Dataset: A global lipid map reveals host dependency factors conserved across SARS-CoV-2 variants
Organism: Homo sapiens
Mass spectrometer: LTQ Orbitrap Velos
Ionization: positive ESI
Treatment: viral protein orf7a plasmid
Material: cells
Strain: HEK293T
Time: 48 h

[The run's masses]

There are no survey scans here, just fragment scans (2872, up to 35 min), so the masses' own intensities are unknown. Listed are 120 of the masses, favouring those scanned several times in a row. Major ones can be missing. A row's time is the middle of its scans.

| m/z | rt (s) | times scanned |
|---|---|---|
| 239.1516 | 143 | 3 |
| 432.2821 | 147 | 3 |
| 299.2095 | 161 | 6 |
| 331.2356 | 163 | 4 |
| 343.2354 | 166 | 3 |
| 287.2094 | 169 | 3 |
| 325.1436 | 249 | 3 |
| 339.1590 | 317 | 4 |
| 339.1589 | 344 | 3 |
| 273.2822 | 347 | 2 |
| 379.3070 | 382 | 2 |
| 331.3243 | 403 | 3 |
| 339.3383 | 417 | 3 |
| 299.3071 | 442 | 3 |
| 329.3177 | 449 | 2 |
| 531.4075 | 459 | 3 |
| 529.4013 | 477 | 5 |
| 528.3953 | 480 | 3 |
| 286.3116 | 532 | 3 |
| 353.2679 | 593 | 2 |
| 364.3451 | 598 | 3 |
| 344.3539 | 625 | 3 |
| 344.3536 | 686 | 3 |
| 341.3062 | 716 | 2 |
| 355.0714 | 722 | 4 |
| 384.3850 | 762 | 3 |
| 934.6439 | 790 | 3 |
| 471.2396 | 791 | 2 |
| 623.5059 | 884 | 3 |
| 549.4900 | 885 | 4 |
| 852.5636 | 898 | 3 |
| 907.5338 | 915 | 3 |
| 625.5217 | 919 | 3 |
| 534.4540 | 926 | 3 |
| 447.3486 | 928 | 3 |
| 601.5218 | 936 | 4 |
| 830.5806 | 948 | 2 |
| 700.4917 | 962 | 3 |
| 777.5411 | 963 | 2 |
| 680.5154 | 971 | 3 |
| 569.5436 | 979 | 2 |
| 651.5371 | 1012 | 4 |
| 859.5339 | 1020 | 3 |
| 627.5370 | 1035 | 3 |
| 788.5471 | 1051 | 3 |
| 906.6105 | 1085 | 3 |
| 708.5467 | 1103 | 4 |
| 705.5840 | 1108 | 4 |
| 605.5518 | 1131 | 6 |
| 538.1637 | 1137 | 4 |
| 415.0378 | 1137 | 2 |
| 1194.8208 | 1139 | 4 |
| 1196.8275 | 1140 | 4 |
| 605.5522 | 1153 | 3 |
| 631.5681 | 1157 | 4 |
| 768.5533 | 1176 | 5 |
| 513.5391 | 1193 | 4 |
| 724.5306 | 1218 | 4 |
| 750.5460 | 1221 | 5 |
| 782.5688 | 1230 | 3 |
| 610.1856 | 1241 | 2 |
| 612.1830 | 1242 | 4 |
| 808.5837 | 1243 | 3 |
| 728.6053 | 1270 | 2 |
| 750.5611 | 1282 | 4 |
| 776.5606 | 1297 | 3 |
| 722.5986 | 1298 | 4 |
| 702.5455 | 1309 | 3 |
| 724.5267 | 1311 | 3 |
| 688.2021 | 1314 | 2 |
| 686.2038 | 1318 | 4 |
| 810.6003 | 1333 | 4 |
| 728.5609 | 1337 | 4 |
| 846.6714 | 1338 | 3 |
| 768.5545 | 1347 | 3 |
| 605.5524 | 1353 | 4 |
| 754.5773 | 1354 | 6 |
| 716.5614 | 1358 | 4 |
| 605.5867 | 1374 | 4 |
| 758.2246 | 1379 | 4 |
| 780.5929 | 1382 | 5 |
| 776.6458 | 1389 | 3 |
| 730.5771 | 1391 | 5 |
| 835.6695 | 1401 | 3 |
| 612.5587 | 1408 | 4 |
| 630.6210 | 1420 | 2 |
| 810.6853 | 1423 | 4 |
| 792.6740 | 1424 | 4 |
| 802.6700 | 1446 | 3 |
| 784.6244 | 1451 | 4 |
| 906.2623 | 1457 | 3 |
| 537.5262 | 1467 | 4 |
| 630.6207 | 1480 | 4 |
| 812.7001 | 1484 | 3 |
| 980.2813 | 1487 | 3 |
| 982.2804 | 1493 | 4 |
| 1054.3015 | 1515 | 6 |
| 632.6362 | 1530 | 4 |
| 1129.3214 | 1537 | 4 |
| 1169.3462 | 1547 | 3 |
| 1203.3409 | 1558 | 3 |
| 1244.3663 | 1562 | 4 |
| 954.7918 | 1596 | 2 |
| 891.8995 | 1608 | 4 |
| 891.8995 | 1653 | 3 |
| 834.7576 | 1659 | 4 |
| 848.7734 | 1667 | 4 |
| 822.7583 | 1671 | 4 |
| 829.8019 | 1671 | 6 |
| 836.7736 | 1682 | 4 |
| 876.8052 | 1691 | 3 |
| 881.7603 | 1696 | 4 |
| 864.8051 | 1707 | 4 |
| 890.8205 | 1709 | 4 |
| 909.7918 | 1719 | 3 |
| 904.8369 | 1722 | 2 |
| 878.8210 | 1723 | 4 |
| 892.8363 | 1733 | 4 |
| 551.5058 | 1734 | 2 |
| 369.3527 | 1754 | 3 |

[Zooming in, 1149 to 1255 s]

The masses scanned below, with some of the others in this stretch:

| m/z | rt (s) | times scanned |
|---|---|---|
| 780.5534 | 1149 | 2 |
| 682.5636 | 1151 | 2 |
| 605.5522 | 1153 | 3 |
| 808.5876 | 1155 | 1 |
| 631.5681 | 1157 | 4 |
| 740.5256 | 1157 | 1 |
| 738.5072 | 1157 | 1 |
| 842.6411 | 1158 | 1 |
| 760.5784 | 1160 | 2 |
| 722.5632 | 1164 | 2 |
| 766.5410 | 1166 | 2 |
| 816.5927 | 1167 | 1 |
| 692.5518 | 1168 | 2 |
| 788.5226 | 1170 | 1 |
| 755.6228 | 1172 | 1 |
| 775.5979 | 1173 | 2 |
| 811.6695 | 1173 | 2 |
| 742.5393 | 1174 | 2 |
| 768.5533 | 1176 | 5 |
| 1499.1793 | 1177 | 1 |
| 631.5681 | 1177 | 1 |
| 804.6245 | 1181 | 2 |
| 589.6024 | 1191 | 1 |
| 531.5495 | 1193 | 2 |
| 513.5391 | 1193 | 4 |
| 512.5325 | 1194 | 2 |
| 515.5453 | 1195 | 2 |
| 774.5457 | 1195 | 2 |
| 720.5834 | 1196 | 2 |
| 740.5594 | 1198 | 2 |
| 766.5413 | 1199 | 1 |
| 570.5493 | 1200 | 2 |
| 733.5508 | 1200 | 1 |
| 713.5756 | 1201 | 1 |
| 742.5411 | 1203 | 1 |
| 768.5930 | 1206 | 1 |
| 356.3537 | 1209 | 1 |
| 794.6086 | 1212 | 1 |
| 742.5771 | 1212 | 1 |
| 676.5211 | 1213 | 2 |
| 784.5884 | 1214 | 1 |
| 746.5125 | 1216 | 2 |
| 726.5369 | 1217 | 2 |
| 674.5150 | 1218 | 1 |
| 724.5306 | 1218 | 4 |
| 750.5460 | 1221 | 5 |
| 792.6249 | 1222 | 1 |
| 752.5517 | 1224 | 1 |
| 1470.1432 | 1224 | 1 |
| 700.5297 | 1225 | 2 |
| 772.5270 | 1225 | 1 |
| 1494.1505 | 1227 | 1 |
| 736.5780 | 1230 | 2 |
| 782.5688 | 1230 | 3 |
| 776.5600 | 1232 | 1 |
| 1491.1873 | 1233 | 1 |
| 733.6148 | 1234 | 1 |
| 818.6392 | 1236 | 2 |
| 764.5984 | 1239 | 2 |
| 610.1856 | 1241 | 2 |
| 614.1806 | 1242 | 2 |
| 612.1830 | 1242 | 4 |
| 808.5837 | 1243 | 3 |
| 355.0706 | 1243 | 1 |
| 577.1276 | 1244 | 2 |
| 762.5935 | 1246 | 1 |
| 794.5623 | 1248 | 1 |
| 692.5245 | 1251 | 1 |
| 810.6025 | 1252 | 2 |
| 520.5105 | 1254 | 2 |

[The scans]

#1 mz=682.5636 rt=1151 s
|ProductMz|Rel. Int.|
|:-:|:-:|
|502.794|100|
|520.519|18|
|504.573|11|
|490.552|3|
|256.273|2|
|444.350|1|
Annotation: Best ion formula, uncertain: C40H76NO7+. Some main peaks are unassigned, so the spectrum may be mixed.

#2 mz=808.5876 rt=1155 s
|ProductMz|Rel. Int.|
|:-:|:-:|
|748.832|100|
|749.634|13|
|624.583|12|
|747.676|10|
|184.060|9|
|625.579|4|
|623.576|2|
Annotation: Best ion formula, uncertain: C46H83NO8P+. Some main peaks are unassigned, so the spectrum may be mixed.

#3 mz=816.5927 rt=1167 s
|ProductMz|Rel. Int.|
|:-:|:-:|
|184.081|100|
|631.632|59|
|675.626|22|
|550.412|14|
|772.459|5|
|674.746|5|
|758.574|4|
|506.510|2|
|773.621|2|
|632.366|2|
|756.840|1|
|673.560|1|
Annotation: Best ion formula, uncertain: C48H83NO7P+. A better scan would help confirm this.

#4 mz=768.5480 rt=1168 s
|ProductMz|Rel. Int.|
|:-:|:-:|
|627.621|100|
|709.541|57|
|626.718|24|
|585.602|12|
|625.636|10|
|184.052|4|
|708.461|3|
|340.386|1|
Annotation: The ion is C43H77NO8P+. The selected precursor is its M+2 isotope peak.

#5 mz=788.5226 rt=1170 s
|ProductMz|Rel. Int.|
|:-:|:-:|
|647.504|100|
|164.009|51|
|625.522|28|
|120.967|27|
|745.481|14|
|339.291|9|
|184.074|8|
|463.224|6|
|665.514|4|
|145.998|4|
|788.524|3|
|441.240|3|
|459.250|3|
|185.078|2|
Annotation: Best ion formula, uncertain: C43H76NNaO8P+. Class: Glycerophospholipids.
Assigned peaks: 788.524 precursor | 745.481 C41H71NaO8P+ (loss of C2H5N) | 625.522 C41H69O4+ (loss of C2H7NNaO4P) | 463.224 C23H37NaO6P+ | 339.291 C21H39O3+ | 164.009 C2H8NNaO4P+

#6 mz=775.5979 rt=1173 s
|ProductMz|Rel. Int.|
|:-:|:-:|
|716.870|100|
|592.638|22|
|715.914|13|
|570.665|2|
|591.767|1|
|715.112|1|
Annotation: Best ion formula, uncertain: C42H84N2O8P+. Some main peaks are unassigned, so the spectrum may be mixed.

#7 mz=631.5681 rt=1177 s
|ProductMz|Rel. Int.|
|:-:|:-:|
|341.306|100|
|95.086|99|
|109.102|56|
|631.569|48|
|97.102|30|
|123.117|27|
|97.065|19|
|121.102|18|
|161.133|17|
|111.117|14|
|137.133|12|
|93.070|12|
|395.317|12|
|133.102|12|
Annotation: C41H75O4+; most likely C41H76O5 as [M+H-H2O]+. No structure assigned. Class: Glycerolipids.
Assigned peaks: 631.569 precursor | 395.317 C24H43O4+ | 341.306 C21H41O3+ | 161.133 C12H17+ | 137.133 C10H17+ | 133.102 C10H13+ | 123.117 C9H15+ | 121.102 C9H13+ | 111.117 C8H15+ | 109.102 C8H13+ | 97.102 C7H13+ | 97.065 C6H9O+ | 95.086 C7H11+ | 93.070 C7H9+

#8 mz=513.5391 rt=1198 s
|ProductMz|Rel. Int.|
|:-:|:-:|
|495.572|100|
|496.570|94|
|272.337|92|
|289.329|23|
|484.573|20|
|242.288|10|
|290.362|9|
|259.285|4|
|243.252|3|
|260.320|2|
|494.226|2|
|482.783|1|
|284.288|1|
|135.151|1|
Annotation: Likely inorganic or metal-containing ion.

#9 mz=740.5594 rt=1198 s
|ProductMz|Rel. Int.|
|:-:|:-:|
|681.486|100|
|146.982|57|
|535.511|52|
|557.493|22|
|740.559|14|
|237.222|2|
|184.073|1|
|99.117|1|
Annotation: Tentatively the lipid PC O-32:1 (C40H80NO7P, [M+Na]+).
Assigned peaks: 740.559 precursor | 681.486 C37H71NaO7P+ (loss of C3H9N) | 557.493 C35H66NaO3+ (loss of C5H14NO4P) | 146.982 C2H5NaO4P+

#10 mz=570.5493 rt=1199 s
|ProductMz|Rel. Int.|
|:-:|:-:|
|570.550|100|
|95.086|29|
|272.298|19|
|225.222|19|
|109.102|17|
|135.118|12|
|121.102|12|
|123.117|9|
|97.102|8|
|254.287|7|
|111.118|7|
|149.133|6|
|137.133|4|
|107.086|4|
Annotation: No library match. No formula scored well. Fragments with one fitting formula: 149.133 C11H17+, 137.133 C10H17+, 135.118 C10H15+, 123.117 C9H15+, 121.102 C9H13+, 111.118 C8H15+, 109.102 C8H13+, 107.086 C8H11+, 97.102 C7H13+, 95.086 C7H11+.

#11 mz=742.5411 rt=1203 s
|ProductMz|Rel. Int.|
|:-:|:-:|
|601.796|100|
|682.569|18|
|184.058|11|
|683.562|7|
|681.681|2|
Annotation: Best ion formula, uncertain: C41H77NO8P+. A better scan would help confirm this. Some main peaks are unassigned, so the spectrum may be mixed.

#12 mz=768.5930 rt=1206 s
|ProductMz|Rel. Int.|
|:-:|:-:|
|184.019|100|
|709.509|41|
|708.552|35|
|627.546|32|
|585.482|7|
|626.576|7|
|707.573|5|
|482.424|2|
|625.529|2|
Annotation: Best ion formula, uncertain: C44H83NO7P+. A better scan would help confirm this.

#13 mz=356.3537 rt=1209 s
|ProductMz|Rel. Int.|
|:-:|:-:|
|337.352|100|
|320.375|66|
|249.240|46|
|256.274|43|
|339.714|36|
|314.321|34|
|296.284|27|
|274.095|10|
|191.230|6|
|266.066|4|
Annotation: The ion is C22H46NO2+. Some main peaks are unassigned, so the spectrum may be mixed.

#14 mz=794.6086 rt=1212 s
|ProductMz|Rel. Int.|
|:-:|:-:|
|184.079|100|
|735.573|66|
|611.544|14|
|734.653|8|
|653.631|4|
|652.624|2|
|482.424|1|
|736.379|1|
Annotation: Best ion formula, uncertain: C46H85NO7P+. A better scan would help confirm this. Some main peaks are unassigned, so the spectrum may be mixed.

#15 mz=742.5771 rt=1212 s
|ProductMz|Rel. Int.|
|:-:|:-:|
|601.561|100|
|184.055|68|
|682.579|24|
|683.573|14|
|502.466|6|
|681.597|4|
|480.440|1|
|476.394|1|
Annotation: Best ion formula, uncertain: C42H81NO7P+.

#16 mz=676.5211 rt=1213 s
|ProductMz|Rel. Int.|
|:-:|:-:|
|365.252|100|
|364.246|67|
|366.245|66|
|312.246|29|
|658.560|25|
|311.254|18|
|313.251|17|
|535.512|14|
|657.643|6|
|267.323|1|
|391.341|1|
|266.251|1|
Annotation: Best ion formula, uncertain: C37H73NO7P+. The selected precursor is its M+2 isotope peak.

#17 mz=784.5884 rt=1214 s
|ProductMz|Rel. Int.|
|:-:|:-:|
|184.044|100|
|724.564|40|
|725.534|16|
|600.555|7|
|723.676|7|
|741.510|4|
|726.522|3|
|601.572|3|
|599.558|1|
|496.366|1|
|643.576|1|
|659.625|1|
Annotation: Best ion formula, uncertain: C44H83NO8P+.
Assigned peaks: 600.555 C43H70N+

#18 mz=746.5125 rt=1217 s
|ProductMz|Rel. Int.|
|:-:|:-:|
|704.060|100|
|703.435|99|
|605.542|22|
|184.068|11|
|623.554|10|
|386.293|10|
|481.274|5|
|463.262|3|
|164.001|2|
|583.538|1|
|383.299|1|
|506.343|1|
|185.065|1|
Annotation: Best ion formula, uncertain: C41H74NNaO7P+. A better scan would help confirm this. Some main peaks are unassigned, so the spectrum may be mixed.

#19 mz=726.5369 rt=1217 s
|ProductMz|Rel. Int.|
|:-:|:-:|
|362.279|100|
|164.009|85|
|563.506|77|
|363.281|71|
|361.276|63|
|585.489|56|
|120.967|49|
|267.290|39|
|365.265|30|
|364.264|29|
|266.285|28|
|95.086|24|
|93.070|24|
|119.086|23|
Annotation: Best ion formula, uncertain: C41H75NO7P+. The selected precursor is its M+2 isotope peak.

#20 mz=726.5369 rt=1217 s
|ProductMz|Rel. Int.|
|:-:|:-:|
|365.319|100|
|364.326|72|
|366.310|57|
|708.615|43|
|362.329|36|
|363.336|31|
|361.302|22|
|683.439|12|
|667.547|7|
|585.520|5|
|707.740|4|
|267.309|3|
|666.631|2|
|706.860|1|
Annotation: Tentatively the lipid PE 36:3 (C41H76NO8P, [M+H-H2O]+). The selected precursor is its M+2 isotope peak.

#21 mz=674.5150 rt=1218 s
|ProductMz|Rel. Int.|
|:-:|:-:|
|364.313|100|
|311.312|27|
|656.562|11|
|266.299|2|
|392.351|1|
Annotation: Best ion formula, uncertain: C37H73NO7P+. Class: Glycerophospholipids. A better scan would help confirm this.

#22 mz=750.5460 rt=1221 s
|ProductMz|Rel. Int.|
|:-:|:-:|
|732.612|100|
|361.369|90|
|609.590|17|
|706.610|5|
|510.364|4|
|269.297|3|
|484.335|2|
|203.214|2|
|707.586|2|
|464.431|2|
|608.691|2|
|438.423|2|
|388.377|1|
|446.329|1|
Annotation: Best ion formula, uncertain: C43H77NO7P+. A better scan would help confirm this.

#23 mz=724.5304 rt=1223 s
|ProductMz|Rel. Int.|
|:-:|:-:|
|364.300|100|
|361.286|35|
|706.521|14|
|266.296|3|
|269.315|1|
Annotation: Best ion formula, uncertain: C41H75NO7P+.
Assigned peaks: 706.521 C41H73NO6P+ (loss of H2O)

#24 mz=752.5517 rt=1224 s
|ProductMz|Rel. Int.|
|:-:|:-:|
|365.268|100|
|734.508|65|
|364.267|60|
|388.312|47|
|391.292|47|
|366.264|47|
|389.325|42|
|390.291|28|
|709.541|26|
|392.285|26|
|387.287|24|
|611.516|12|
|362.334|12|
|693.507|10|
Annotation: Best ion formula, uncertain: C43H77NO7P+. The selected precursor is its M+2 isotope peak.

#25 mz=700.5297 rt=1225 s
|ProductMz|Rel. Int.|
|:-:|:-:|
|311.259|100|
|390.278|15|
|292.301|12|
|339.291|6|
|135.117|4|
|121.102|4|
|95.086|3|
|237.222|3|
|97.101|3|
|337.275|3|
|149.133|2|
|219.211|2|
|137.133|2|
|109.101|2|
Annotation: Probably PE O-34:3, C39H74NO7P, as [M+H]+.
Assigned peaks: 390.278 C20H41NO4P+ | 339.291 C21H39O3+ | 311.259 C19H35O3+ | 292.301 C20H38N+

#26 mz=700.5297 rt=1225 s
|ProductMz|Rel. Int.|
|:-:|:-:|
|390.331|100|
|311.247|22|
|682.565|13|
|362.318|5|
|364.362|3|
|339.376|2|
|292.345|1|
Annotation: Probably PE 34:1, C39H76NO8P, as [M+H-H2O]+.

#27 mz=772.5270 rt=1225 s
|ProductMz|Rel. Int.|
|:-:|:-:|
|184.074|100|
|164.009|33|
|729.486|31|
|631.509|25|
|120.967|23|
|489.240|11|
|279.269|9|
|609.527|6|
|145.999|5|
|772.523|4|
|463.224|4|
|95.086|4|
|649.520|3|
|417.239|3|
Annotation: Best ion formula, uncertain: C43H76NNaO7P+. Class: Glycerophospholipids.
Assigned peaks: 772.523 precursor | 729.486 C41H71NaO7P+ (loss of C2H5N) | 609.527 C41H69O3+ (loss of C2H7NNaO4P) | 489.240 C25H39NaO6P+ | 279.269 C19H35O+ | 164.009 C2H8NNaO4P+ | 145.999 C2H6NNaO3P+

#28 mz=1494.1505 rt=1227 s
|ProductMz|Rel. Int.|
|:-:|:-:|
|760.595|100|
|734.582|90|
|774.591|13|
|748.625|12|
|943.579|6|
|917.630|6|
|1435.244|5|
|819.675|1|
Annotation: Best ion formula, uncertain: C80H164N2NaO16P2+. Another ion of the same compound would help confirm this. Some main peaks are unassigned, so the spectrum may be mixed.

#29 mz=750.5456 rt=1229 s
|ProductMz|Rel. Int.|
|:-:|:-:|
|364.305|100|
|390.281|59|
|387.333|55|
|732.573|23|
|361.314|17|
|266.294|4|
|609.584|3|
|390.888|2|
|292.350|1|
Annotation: The ion is C43H77NO7P+. A better scan would help confirm this.

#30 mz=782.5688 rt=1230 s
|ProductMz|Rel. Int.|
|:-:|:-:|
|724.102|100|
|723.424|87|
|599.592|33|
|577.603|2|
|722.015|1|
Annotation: The ion is C42H82NNaO8P+. A better scan would help confirm this. Some main peaks are unassigned, so the spectrum may be mixed.

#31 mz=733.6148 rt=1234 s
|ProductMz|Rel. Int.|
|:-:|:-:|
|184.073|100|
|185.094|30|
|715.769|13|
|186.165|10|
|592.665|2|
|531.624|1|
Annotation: Best ion formula, uncertain: C41H84N2O6P+. The selected precursor is its M+2 isotope peak.

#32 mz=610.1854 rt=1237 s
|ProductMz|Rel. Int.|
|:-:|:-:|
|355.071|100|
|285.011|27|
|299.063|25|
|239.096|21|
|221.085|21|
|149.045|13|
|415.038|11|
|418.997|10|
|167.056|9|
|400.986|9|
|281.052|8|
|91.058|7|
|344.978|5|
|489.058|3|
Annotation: Likely siloxane background ion.

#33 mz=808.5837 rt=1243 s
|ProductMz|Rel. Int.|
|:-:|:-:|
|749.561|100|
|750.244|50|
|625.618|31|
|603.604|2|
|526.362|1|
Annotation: The ion is C44H84NNaO8P+. A better scan would help confirm this. Some main peaks are unassigned, so the spectrum may be mixed.

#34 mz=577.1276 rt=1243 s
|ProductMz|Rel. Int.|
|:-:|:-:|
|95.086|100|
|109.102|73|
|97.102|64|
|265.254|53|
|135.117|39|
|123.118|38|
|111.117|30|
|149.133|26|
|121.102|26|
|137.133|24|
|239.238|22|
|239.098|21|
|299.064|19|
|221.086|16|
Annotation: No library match. No formula scored well. Fragments with one fitting formula: 149.133 C11H17+, 137.133 C10H17+, 135.117 C10H15+, 123.118 C9H15+, 121.102 C9H13+, 111.117 C8H15+, 109.102 C8H13+, 97.102 C7H13+, 95.086 C7H11+.

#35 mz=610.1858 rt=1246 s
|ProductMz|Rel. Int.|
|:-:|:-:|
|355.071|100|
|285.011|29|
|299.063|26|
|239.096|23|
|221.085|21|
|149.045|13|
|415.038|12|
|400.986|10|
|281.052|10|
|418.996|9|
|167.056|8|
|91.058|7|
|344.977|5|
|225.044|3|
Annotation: Likely siloxane background ion.

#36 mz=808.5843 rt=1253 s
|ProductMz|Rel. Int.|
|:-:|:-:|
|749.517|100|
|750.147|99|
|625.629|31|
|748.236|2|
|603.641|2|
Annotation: Best ion formula, uncertain: C44H84NNaO8P+. Some main peaks are unassigned, so the spectrum may be mixed.

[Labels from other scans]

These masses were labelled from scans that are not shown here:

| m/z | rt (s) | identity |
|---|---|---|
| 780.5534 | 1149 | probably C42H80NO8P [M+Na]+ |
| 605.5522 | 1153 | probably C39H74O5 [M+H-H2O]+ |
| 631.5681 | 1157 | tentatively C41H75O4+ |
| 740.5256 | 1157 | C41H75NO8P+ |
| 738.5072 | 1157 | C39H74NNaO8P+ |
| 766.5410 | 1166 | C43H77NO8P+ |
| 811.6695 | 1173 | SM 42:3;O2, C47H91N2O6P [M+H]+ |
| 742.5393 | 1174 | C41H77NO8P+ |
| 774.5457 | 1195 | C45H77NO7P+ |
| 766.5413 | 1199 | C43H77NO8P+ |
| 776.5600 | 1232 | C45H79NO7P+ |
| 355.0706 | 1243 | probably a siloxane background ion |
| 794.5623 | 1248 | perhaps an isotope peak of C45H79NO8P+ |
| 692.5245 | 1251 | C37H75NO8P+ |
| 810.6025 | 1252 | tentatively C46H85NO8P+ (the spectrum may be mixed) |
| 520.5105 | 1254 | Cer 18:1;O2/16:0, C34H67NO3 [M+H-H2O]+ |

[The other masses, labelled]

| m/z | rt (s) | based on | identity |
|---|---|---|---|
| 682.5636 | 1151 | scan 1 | tentatively C40H76NO7+ (the spectrum may be mixed) |
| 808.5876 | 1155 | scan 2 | tentatively C46H83NO8P+ (the spectrum may be mixed) |
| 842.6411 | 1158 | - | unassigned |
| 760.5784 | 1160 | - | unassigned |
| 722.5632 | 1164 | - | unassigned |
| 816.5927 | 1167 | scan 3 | tentatively C48H83NO7P+ |
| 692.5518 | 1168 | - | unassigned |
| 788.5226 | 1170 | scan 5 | tentatively C43H76NNaO8P+ |
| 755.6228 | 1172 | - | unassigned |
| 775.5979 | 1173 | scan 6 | tentatively C42H84N2O8P+ (the spectrum may be mixed) |
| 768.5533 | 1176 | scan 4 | perhaps an isotope peak of C43H77NO8P+ |
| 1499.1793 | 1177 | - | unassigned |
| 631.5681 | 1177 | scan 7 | probably C41H76O5 [M+H-H2O]+ |
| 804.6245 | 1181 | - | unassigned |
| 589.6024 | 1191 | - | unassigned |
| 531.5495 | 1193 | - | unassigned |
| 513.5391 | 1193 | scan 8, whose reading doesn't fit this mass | unassigned |
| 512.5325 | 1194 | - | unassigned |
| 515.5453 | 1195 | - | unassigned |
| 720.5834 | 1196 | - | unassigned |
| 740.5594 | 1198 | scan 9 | tentatively PC O-32:1, C40H80NO7P [M+Na]+ |
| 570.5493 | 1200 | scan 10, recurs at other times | unassigned (perhaps background, or a peak's tail) |
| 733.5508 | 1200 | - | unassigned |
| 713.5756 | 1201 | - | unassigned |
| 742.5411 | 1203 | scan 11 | tentatively C41H77NO8P+ (the spectrum may be mixed) |
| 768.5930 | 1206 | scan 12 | tentatively C44H83NO7P+ |
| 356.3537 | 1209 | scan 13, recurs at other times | probably C22H46NO2+ (the spectrum may be mixed) (perhaps background, or a peak's tail) |
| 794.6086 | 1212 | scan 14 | tentatively C46H85NO7P+ (the spectrum may be mixed) |
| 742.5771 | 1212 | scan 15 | tentatively C42H81NO7P+ |
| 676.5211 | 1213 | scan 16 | perhaps an isotope peak of C37H73NO7P+ |
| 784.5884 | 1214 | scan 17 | tentatively C44H83NO8P+ |
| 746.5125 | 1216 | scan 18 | tentatively C41H74NNaO7P+ (the spectrum may be mixed) |
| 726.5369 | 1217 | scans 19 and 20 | perhaps an isotope peak of C41H75NO7P+ |
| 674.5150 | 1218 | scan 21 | tentatively C37H73NO7P+ |
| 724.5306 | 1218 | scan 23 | tentatively C41H75NO7P+ |
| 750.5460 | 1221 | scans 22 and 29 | tentatively C43H77NO7P+ |
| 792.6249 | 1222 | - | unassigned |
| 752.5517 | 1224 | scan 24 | perhaps an isotope peak of C43H77NO7P+ |
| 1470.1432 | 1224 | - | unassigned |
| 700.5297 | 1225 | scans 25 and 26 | likely PE O-34:3, C39H74NO7P [M+H]+ |
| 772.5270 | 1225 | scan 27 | tentatively C43H76NNaO7P+ |
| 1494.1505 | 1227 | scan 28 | tentatively C80H164N2NaO16P2+ (the spectrum may be mixed) |
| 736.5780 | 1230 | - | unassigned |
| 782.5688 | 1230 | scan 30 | probably C42H82NNaO8P+ (the spectrum may be mixed) |
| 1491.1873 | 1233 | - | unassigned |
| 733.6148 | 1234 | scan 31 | perhaps an isotope peak of C41H84N2O6P+ |
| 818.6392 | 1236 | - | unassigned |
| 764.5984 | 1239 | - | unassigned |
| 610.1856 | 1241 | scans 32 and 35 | probably a siloxane background ion |
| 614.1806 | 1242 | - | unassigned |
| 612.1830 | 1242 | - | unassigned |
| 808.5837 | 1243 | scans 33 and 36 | probably C44H84NNaO8P+ (the spectrum may be mixed) |
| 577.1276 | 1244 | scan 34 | unassigned |
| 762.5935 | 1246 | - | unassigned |